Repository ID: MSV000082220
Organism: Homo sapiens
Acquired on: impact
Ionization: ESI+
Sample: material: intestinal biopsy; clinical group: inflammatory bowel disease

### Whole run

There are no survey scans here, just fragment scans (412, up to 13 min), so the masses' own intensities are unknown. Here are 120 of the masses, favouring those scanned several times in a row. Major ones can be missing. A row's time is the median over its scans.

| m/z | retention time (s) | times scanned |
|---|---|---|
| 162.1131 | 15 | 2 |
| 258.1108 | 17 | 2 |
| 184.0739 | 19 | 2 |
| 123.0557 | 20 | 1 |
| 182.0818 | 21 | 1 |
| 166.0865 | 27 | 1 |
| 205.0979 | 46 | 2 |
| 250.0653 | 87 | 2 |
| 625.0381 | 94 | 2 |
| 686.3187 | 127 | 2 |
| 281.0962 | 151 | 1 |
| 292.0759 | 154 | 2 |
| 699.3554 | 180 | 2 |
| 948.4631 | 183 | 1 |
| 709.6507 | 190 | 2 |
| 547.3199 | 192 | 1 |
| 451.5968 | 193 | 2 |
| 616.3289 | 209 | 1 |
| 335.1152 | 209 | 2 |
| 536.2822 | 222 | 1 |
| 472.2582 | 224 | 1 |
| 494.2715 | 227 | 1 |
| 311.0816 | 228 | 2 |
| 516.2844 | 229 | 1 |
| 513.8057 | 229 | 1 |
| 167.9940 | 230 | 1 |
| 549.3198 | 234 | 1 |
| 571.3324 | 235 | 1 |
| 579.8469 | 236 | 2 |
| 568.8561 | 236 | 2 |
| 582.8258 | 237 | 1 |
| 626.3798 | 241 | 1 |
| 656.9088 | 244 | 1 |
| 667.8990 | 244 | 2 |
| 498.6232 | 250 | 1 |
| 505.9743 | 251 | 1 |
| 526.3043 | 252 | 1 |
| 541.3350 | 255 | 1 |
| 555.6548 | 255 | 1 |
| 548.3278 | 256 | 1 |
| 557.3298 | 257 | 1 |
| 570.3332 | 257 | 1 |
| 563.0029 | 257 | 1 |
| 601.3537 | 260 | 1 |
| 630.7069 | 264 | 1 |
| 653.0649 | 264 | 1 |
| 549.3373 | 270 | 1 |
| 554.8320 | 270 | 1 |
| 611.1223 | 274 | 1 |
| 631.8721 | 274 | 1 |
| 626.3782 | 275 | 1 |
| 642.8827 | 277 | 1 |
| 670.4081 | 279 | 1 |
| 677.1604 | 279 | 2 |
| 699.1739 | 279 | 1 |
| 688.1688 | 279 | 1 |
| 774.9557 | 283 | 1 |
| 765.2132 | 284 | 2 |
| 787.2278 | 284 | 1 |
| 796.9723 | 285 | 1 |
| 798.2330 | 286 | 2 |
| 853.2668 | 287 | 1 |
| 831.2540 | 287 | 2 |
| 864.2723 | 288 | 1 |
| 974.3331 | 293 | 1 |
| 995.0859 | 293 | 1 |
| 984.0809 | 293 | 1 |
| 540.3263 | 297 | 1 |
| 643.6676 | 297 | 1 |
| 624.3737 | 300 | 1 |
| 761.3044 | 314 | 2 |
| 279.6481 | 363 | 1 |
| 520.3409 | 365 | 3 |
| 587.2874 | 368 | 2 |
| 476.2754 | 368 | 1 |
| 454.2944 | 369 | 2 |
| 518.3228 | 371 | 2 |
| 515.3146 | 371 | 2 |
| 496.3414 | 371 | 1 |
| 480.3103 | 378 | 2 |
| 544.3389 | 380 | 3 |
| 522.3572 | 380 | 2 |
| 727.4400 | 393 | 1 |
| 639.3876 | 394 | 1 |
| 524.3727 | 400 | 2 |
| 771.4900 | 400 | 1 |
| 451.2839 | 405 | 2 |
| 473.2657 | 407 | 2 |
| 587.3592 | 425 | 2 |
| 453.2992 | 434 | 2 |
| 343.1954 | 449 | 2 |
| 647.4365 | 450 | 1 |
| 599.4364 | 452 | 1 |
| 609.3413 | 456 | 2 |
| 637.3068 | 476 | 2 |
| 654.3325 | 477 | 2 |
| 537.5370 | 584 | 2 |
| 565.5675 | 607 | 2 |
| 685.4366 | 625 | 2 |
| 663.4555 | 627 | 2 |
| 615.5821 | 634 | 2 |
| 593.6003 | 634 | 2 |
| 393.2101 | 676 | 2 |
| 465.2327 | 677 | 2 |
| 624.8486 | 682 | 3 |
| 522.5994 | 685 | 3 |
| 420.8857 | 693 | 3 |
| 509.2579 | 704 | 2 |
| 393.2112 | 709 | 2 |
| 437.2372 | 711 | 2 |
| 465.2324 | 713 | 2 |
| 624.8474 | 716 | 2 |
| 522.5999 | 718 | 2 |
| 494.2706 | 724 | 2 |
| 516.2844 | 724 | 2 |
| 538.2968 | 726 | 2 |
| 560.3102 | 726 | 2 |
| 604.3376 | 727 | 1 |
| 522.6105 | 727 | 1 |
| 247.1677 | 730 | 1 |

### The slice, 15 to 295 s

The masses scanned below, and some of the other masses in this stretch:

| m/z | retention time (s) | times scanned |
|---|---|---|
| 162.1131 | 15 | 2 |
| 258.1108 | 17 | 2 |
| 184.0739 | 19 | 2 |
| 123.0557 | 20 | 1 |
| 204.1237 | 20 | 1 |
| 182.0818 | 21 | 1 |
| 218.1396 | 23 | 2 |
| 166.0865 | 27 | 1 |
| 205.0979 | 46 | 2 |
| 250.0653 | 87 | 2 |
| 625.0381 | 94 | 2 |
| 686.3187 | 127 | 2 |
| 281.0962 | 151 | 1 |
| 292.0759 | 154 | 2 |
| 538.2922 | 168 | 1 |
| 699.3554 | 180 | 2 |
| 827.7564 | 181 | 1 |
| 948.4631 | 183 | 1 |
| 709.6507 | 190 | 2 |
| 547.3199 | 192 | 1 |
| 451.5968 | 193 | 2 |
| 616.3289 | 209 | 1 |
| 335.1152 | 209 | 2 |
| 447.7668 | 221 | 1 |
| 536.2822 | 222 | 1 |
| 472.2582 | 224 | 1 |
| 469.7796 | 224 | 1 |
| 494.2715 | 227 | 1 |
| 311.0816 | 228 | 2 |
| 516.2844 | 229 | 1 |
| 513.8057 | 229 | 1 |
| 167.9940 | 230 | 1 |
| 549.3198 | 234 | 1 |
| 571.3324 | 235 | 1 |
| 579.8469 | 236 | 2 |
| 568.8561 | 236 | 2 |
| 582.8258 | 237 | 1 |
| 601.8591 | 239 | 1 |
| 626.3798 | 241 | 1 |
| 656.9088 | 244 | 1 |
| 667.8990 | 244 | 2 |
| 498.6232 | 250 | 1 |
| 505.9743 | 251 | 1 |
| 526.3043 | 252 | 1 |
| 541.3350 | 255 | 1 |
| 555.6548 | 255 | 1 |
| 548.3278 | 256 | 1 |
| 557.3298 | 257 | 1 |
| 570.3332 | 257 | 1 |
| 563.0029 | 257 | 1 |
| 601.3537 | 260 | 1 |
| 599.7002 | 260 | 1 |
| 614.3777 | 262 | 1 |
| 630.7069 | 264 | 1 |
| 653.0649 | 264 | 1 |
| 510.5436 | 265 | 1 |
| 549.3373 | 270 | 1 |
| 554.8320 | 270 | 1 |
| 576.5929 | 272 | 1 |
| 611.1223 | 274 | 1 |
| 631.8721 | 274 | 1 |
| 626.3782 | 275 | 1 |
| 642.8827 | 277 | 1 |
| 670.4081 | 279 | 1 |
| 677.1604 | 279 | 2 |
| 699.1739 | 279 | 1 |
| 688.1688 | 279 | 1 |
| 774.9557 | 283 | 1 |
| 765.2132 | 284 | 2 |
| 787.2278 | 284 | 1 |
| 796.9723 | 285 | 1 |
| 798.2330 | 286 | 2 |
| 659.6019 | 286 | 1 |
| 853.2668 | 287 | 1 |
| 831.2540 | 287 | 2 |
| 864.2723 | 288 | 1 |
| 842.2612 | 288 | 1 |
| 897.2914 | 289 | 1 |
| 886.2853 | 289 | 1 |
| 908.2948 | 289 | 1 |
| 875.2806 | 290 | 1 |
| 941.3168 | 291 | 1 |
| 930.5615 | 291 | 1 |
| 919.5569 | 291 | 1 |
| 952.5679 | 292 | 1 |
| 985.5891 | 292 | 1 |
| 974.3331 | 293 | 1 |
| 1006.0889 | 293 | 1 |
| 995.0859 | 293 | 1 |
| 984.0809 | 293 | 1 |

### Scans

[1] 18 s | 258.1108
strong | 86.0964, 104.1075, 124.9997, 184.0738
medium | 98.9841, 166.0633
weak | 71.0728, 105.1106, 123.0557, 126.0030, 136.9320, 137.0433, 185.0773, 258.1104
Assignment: Glycero-3-phosphocholine, C8H20NO6P, [M+H]+, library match (level 2). SMILES C[N+](C)(C)CCOP(=O)([O-])OCC(O)CO.
Assigned peaks:
- 258.1104: C8H21NO6P+ (precursor)
- 184.0738: C5H15NO4P+ phosphocholine head group
- 166.0633: C5H13NO3P+ (loss of C3H8O3)
- 124.9997: C2H6O4P+
- 104.1075: C5H14NO+ choline
- 98.9841: H4O4P+
- 86.0964: C5H12N+

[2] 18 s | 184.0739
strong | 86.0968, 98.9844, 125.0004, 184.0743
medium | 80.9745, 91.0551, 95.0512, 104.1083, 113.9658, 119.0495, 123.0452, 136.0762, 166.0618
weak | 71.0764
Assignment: Tentative: Phosphocholine (C5H15NO4P, [M]+), C[N+](C)(C)CCOP(=O)(O)O, or a close isomer.
Assigned peaks:
- 184.0743: C5H15NO4P+ (precursor)
- 125.0004: C2H6O4P+ (loss of C3H9N)
- 104.1083: C5H14NO+ (loss of HPO3)
- 98.9844: H4O4P+ (loss of C5H11N)
- 86.0968: C5H12N+ (loss of H3PO4)
- 80.9745: H2O3P+

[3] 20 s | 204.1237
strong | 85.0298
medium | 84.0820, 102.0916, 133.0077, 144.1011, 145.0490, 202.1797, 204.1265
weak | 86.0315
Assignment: The ion is C9H18NO4+. This scan alone may not settle the call.
Assigned peaks:
- 102.0916: C5H12NO+
- 85.0298: C4H5O2+
- 84.0820: C5H10N+

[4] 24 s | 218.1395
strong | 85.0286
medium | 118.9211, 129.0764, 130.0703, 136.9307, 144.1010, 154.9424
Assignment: The ion is C10H20NO4+.
Assigned peaks:
- 85.0286: C4H5O2+

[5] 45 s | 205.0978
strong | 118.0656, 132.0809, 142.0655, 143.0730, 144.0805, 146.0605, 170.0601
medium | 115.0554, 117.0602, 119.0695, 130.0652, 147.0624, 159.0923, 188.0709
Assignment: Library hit: Tryptophan; C11H12N2O2; [M+H]+; [nH]1cc(CC(N)C(=O)O)c2ccccc12. Class: Organoheterocyclic compounds / Indoles and derivatives.
Assigned peaks:
- 188.0709: C11H10NO2+ (loss of NH3)
- 170.0601: C11H8NO+ (loss of H2O + NH3)
- 159.0923: C10H11N2+ tryptophan immonium
- 146.0605: C9H8NO+ (loss of C2H5NO)
- 143.0730: C10H9N+•
- 142.0655: C10H8N+ (loss of CH5NO2)
- 132.0809: C9H10N+ (loss of C2H3NO2)
- 130.0652: C9H8N+ indolylmethyl (quinolinium)
- 118.0656: C8H8N+ (loss of C3H5NO2)
- 115.0554: C9H7+ (loss of C2H6N2O2)

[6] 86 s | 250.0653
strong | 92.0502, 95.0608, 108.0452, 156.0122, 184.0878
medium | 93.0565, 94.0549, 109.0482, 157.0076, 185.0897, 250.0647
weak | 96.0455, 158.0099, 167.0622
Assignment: Putatively Sulfapyridine (C11H11N3O2S, [M+H]+): Nc1ccc(S(=O)(=O)Nc2ccccn2)cc1. Class: Benzenoids > Benzene and substituted derivatives.
Assigned peaks:
- 250.0647: C11H12N3O2S+ (precursor)
- 184.0878: C11H10N3+ (loss of H2O2S)
- 157.0076: C5H5N2O2S+ (loss of C6H7N)
- 156.0122: C6H6NO2S+ (loss of C5H6N2)
- 108.0452: C6H6NO+
- 95.0608: C5H7N2+
- 92.0502: C6H6N+

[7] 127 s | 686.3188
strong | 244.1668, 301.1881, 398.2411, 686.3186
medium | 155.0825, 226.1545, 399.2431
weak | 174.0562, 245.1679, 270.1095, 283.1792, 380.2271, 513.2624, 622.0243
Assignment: C29H48N7O10S+; most likely C29H47N7O10S as [M+H]+. No structure assigned. Class: Polypeptides.
Assigned peaks:
- 686.3186: C29H48N7O10S+ (precursor)
- 301.1881: C13H25N4O4+
- 244.1668: C11H22N3O3+
- 155.0825: C7H11N2O2+
Candidates for C29H47N7O10S [M+H]+, with the chance of each:
- CSCCC(NC(C)=O)C(=O)NC(CC(=O)O)C(=O)N1CCCC1C(=O)NCC(=O)N1CCCC1C(=O)NC(CCCCN)C(=O)O (in silico) 0.21
- other 0.79

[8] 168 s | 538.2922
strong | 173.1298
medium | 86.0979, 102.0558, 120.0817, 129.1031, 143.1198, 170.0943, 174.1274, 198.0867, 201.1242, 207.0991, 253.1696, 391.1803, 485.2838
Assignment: Fragments with one fitting formula: 129.1031 C6H13N2O+, 120.0817 C8H10N+, 102.0558 C4H8NO2+.

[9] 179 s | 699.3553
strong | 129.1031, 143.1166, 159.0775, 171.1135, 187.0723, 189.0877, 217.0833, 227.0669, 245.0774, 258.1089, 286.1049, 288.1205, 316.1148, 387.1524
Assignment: Fragments with one fitting formula: 171.1135 C8H15N2O2+, 159.0775 C6H11N2O3+, 129.1031 C6H13N2O+.

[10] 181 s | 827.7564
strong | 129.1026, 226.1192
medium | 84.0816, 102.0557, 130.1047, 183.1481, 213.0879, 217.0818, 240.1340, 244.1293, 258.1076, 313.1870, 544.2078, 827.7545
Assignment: Fragments with one fitting formula: 129.1026 C6H13N2O+, 102.0557 C4H8NO2+, 84.0816 C5H10N+.

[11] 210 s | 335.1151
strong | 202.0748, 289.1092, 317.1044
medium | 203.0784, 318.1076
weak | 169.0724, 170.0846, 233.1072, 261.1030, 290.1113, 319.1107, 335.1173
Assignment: C18H15N4O3+; most likely C18H14N4O3 as [M+H]+. No structure assigned.
Assigned peaks:
- 335.1173: C18H15N4O3+ (precursor)
- 317.1044: C18H13N4O2+ (loss of H2O)
- 289.1092: C17H13N4O+ (loss of CH2O2)
- 202.0748: C11H10N2O2+•
Candidates for C18H14N4O3 [M+H]+, with the chance of each:
- N=c1ccccn1-c1ccc(N=Nc2ccc(O)c(C(=O)O)c2)cc1 0.41
- other 0.59

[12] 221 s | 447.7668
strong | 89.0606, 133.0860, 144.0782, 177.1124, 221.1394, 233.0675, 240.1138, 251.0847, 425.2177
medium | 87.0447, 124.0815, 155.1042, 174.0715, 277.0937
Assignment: Fragments with one fitting formula: 89.0606 C4H9O2+, 87.0447 C4H7O2+.

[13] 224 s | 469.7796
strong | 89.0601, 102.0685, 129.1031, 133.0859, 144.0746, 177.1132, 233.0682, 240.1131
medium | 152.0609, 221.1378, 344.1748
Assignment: Fragments with one fitting formula: 129.1031 C6H13N2O+, 89.0601 C4H9O2+.

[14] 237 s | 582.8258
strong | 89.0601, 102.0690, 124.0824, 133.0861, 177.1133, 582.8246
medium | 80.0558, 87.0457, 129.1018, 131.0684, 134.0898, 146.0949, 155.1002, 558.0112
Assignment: Fragments with one fitting formula: 89.0601 C4H9O2+.

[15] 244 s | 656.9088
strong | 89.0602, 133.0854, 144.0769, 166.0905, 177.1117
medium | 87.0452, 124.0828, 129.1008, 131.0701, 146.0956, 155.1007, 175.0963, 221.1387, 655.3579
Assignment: Fragments with one fitting formula: 89.0602 C4H9O2+.

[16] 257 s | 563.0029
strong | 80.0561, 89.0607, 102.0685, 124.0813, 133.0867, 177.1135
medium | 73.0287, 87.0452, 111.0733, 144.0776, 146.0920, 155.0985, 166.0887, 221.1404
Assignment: Fragments with one fitting formula: 89.0607 C4H9O2+, 73.0287 C3H5O2+.

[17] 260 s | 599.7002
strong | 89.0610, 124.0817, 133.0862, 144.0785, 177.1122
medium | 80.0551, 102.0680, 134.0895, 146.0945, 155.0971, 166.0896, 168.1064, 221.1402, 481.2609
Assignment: Unknown.

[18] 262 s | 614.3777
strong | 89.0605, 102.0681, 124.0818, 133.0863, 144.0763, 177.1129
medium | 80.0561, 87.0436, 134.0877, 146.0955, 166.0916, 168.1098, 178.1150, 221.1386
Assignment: Fragments with one fitting formula: 89.0605 C4H9O2+.

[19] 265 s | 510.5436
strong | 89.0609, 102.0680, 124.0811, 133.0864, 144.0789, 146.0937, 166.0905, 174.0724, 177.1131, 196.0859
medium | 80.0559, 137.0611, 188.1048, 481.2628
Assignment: Unknown.

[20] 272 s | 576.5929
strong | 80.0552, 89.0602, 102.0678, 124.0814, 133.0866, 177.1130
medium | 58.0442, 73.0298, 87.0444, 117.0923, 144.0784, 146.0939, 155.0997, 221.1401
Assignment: Fragments with one fitting formula: 89.0602 C4H9O2+, 87.0444 C4H7O2+.

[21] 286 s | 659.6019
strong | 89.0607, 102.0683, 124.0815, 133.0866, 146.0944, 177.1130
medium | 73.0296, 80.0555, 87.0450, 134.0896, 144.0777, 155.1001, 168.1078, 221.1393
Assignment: Fragments with one fitting formula: 89.0607 C4H9O2+, 87.0450 C4H7O2+.

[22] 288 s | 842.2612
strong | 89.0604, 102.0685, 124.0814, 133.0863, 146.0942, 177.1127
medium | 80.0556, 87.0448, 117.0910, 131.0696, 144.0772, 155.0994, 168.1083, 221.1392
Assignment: Fragments with one fitting formula: 89.0604 C4H9O2+, 87.0448 C4H7O2+.

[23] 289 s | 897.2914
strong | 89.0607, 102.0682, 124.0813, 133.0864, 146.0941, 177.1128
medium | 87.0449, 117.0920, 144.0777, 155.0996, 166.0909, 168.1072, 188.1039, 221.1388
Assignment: Fragments with one fitting formula: 117.0920 C6H13O2+, 89.0607 C4H9O2+, 87.0449 C4H7O2+.

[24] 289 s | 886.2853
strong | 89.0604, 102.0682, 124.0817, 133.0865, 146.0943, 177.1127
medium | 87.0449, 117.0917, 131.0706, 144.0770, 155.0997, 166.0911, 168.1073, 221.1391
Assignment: Fragments with one fitting formula: 117.0917 C6H13O2+, 89.0604 C4H9O2+, 87.0449 C4H7O2+.

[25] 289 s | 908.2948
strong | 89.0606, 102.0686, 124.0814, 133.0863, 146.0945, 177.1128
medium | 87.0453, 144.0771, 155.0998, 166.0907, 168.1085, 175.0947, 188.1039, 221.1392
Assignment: Fragments with one fitting formula: 89.0606 C4H9O2+.

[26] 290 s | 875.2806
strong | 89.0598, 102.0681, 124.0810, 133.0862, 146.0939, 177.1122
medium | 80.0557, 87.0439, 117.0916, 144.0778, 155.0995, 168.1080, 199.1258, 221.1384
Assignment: Fragments with one fitting formula: 117.0916 C6H13O2+, 89.0598 C4H9O2+, 87.0439 C4H7O2+.

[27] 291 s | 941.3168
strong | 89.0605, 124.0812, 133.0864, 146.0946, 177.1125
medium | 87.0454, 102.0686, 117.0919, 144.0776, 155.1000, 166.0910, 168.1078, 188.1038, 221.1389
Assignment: Fragments with one fitting formula: 117.0919 C6H13O2+, 89.0605 C4H9O2+.

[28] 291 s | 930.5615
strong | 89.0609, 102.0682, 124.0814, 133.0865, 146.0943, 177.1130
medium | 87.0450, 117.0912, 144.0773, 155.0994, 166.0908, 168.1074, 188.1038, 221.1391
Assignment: Fragments with one fitting formula: 87.0450 C4H7O2+.

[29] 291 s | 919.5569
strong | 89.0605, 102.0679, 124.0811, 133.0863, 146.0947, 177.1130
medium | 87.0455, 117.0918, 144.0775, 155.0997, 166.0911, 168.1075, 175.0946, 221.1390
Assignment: Fragments with one fitting formula: 117.0918 C6H13O2+, 89.0605 C4H9O2+.

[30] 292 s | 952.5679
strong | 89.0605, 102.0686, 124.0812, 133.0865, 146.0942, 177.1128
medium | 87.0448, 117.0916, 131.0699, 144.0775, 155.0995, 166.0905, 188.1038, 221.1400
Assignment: Fragments with one fitting formula: 117.0916 C6H13O2+, 89.0605 C4H9O2+, 87.0448 C4H7O2+.

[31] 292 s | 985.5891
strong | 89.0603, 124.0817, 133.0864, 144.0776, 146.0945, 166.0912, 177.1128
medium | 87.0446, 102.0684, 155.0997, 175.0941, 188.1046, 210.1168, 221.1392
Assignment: Fragments with one fitting formula: 89.0603 C4H9O2+, 87.0446 C4H7O2+.

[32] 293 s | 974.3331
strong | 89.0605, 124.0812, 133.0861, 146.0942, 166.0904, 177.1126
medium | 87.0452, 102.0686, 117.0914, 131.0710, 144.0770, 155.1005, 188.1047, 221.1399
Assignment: Fragments with one fitting formula: 117.0914 C6H13O2+, 89.0605 C4H9O2+.

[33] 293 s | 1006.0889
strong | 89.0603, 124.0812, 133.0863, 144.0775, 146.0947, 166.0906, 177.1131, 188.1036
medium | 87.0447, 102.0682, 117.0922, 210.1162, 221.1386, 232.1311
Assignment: Fragments with one fitting formula: 89.0603 C4H9O2+, 87.0447 C4H7O2+.

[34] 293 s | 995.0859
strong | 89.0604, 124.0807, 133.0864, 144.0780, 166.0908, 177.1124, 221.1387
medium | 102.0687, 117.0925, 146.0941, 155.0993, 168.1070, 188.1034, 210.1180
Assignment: Fragments with one fitting formula: 89.0604 C4H9O2+.

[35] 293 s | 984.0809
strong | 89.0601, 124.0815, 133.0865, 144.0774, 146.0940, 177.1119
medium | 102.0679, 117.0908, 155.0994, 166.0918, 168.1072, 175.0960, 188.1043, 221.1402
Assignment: Fragments with one fitting formula: 89.0601 C4H9O2+.

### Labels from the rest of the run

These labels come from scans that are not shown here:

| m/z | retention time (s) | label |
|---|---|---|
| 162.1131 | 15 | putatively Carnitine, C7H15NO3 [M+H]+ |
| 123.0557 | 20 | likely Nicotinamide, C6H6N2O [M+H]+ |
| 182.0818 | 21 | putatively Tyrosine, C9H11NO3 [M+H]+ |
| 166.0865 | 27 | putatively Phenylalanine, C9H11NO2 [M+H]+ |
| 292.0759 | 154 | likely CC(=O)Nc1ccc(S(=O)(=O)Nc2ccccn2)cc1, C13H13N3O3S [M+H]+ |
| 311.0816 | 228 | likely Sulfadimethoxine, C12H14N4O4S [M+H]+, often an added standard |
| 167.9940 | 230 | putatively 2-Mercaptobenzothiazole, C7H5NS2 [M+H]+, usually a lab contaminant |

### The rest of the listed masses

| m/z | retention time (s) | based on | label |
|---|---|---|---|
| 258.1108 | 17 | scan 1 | putatively Glycero-3-phosphocholine, C8H20NO6P [M+H]+ |
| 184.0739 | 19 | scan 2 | tentatively Phosphocholine or an isomer, C5H15NO4P [M]+ |
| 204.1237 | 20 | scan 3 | probably C9H18NO4+ |
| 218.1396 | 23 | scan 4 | C10H20NO4+ |
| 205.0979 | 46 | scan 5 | putatively Tryptophan, C11H12N2O2 [M+H]+ |
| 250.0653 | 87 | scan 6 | putatively Sulfapyridine, C11H11N3O2S [M+H]+, often an added standard |
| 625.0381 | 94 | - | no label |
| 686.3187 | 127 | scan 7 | probably C29H47N7O10S [M+H]+ |
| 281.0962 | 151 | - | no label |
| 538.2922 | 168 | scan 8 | no label |
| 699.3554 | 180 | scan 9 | no label |
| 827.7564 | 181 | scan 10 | no label |
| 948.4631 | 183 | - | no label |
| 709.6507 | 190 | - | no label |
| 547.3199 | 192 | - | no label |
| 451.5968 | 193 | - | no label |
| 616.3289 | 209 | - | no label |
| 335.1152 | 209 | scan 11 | probably C18H14N4O3 [M+H]+ |
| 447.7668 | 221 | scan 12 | no label |
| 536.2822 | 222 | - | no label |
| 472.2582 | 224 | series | likely an ethoxylated polymer, one of a series 44.026 Da apart in neutral mass |
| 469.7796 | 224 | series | likely an ethoxylated polymer, one of a series 44.026 Da apart in neutral mass |
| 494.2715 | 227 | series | likely an ethoxylated polymer, one of a series 44.026 Da apart in neutral mass |
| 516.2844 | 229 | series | likely an ethoxylated polymer, one of a series 44.026 Da apart in neutral mass |
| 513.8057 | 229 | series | likely an ethoxylated polymer, one of a series 44.026 Da apart in neutral mass |
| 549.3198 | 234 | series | likely an ethoxylated polymer, one of a series 44.026 Da apart in neutral mass |
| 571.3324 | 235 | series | likely an ethoxylated polymer, one of a series 44.026 Da apart in neutral mass |
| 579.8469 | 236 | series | likely an ethoxylated polymer, one of a series 44.026 Da apart in neutral mass |
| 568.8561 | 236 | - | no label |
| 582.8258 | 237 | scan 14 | no label |
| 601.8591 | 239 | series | likely an ethoxylated polymer, one of a series 44.026 Da apart in neutral mass |
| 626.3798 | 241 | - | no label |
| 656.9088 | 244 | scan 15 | no label |
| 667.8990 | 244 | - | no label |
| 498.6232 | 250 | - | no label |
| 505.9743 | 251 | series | likely an ethoxylated polymer, one of a series 44.026 Da apart in neutral mass |
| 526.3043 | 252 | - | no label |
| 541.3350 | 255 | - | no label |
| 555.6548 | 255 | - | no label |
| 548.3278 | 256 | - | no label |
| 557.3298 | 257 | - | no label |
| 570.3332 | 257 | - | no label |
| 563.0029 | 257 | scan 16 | no label |
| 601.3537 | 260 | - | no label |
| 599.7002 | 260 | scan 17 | no label |
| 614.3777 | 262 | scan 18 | no label |
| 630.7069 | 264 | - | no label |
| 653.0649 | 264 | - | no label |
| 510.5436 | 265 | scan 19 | no label |
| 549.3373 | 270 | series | likely an ethoxylated polymer, one of a series 44.026 Da apart in neutral mass |
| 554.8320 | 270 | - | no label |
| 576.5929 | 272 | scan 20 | no label |
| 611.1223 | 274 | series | likely an ethoxylated polymer, one of a series 44.026 Da apart in neutral mass |
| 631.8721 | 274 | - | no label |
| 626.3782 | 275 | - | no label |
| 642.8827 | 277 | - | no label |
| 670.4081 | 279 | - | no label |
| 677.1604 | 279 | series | likely an ethoxylated polymer, one of a series 44.026 Da apart in neutral mass |
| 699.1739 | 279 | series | likely an ethoxylated polymer, one of a series 44.026 Da apart in neutral mass |
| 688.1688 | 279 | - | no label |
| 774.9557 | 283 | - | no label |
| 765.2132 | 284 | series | likely an ethoxylated polymer, one of a series 44.026 Da apart in neutral mass |
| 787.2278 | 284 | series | likely an ethoxylated polymer, one of a series 44.026 Da apart in neutral mass |
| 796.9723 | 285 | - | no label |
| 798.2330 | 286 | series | likely an ethoxylated polymer, one of a series 44.026 Da apart in neutral mass |
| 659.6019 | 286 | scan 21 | no label |
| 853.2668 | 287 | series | likely an ethoxylated polymer, one of a series 44.026 Da apart in neutral mass |
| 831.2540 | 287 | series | likely an ethoxylated polymer, one of a series 44.026 Da apart in neutral mass |
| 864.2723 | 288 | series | likely an ethoxylated polymer, one of a series 44.026 Da apart in neutral mass |
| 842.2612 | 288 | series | likely an ethoxylated polymer, one of a series 44.026 Da apart in neutral mass |
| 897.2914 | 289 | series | likely an ethoxylated polymer, one of a series 44.026 Da apart in neutral mass |
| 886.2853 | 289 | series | likely an ethoxylated polymer, one of a series 44.026 Da apart in neutral mass |
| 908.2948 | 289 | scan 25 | no label |
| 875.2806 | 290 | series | likely an ethoxylated polymer, one of a series 44.026 Da apart in neutral mass |
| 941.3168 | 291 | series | likely an ethoxylated polymer, one of a series 44.026 Da apart in neutral mass |
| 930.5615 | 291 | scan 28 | no label |
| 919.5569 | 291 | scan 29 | no label |
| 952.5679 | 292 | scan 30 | no label |
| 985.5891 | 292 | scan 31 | no label |
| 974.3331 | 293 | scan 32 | no label |
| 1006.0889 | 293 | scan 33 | no label |
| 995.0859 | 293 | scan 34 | no label |
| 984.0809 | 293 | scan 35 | no label |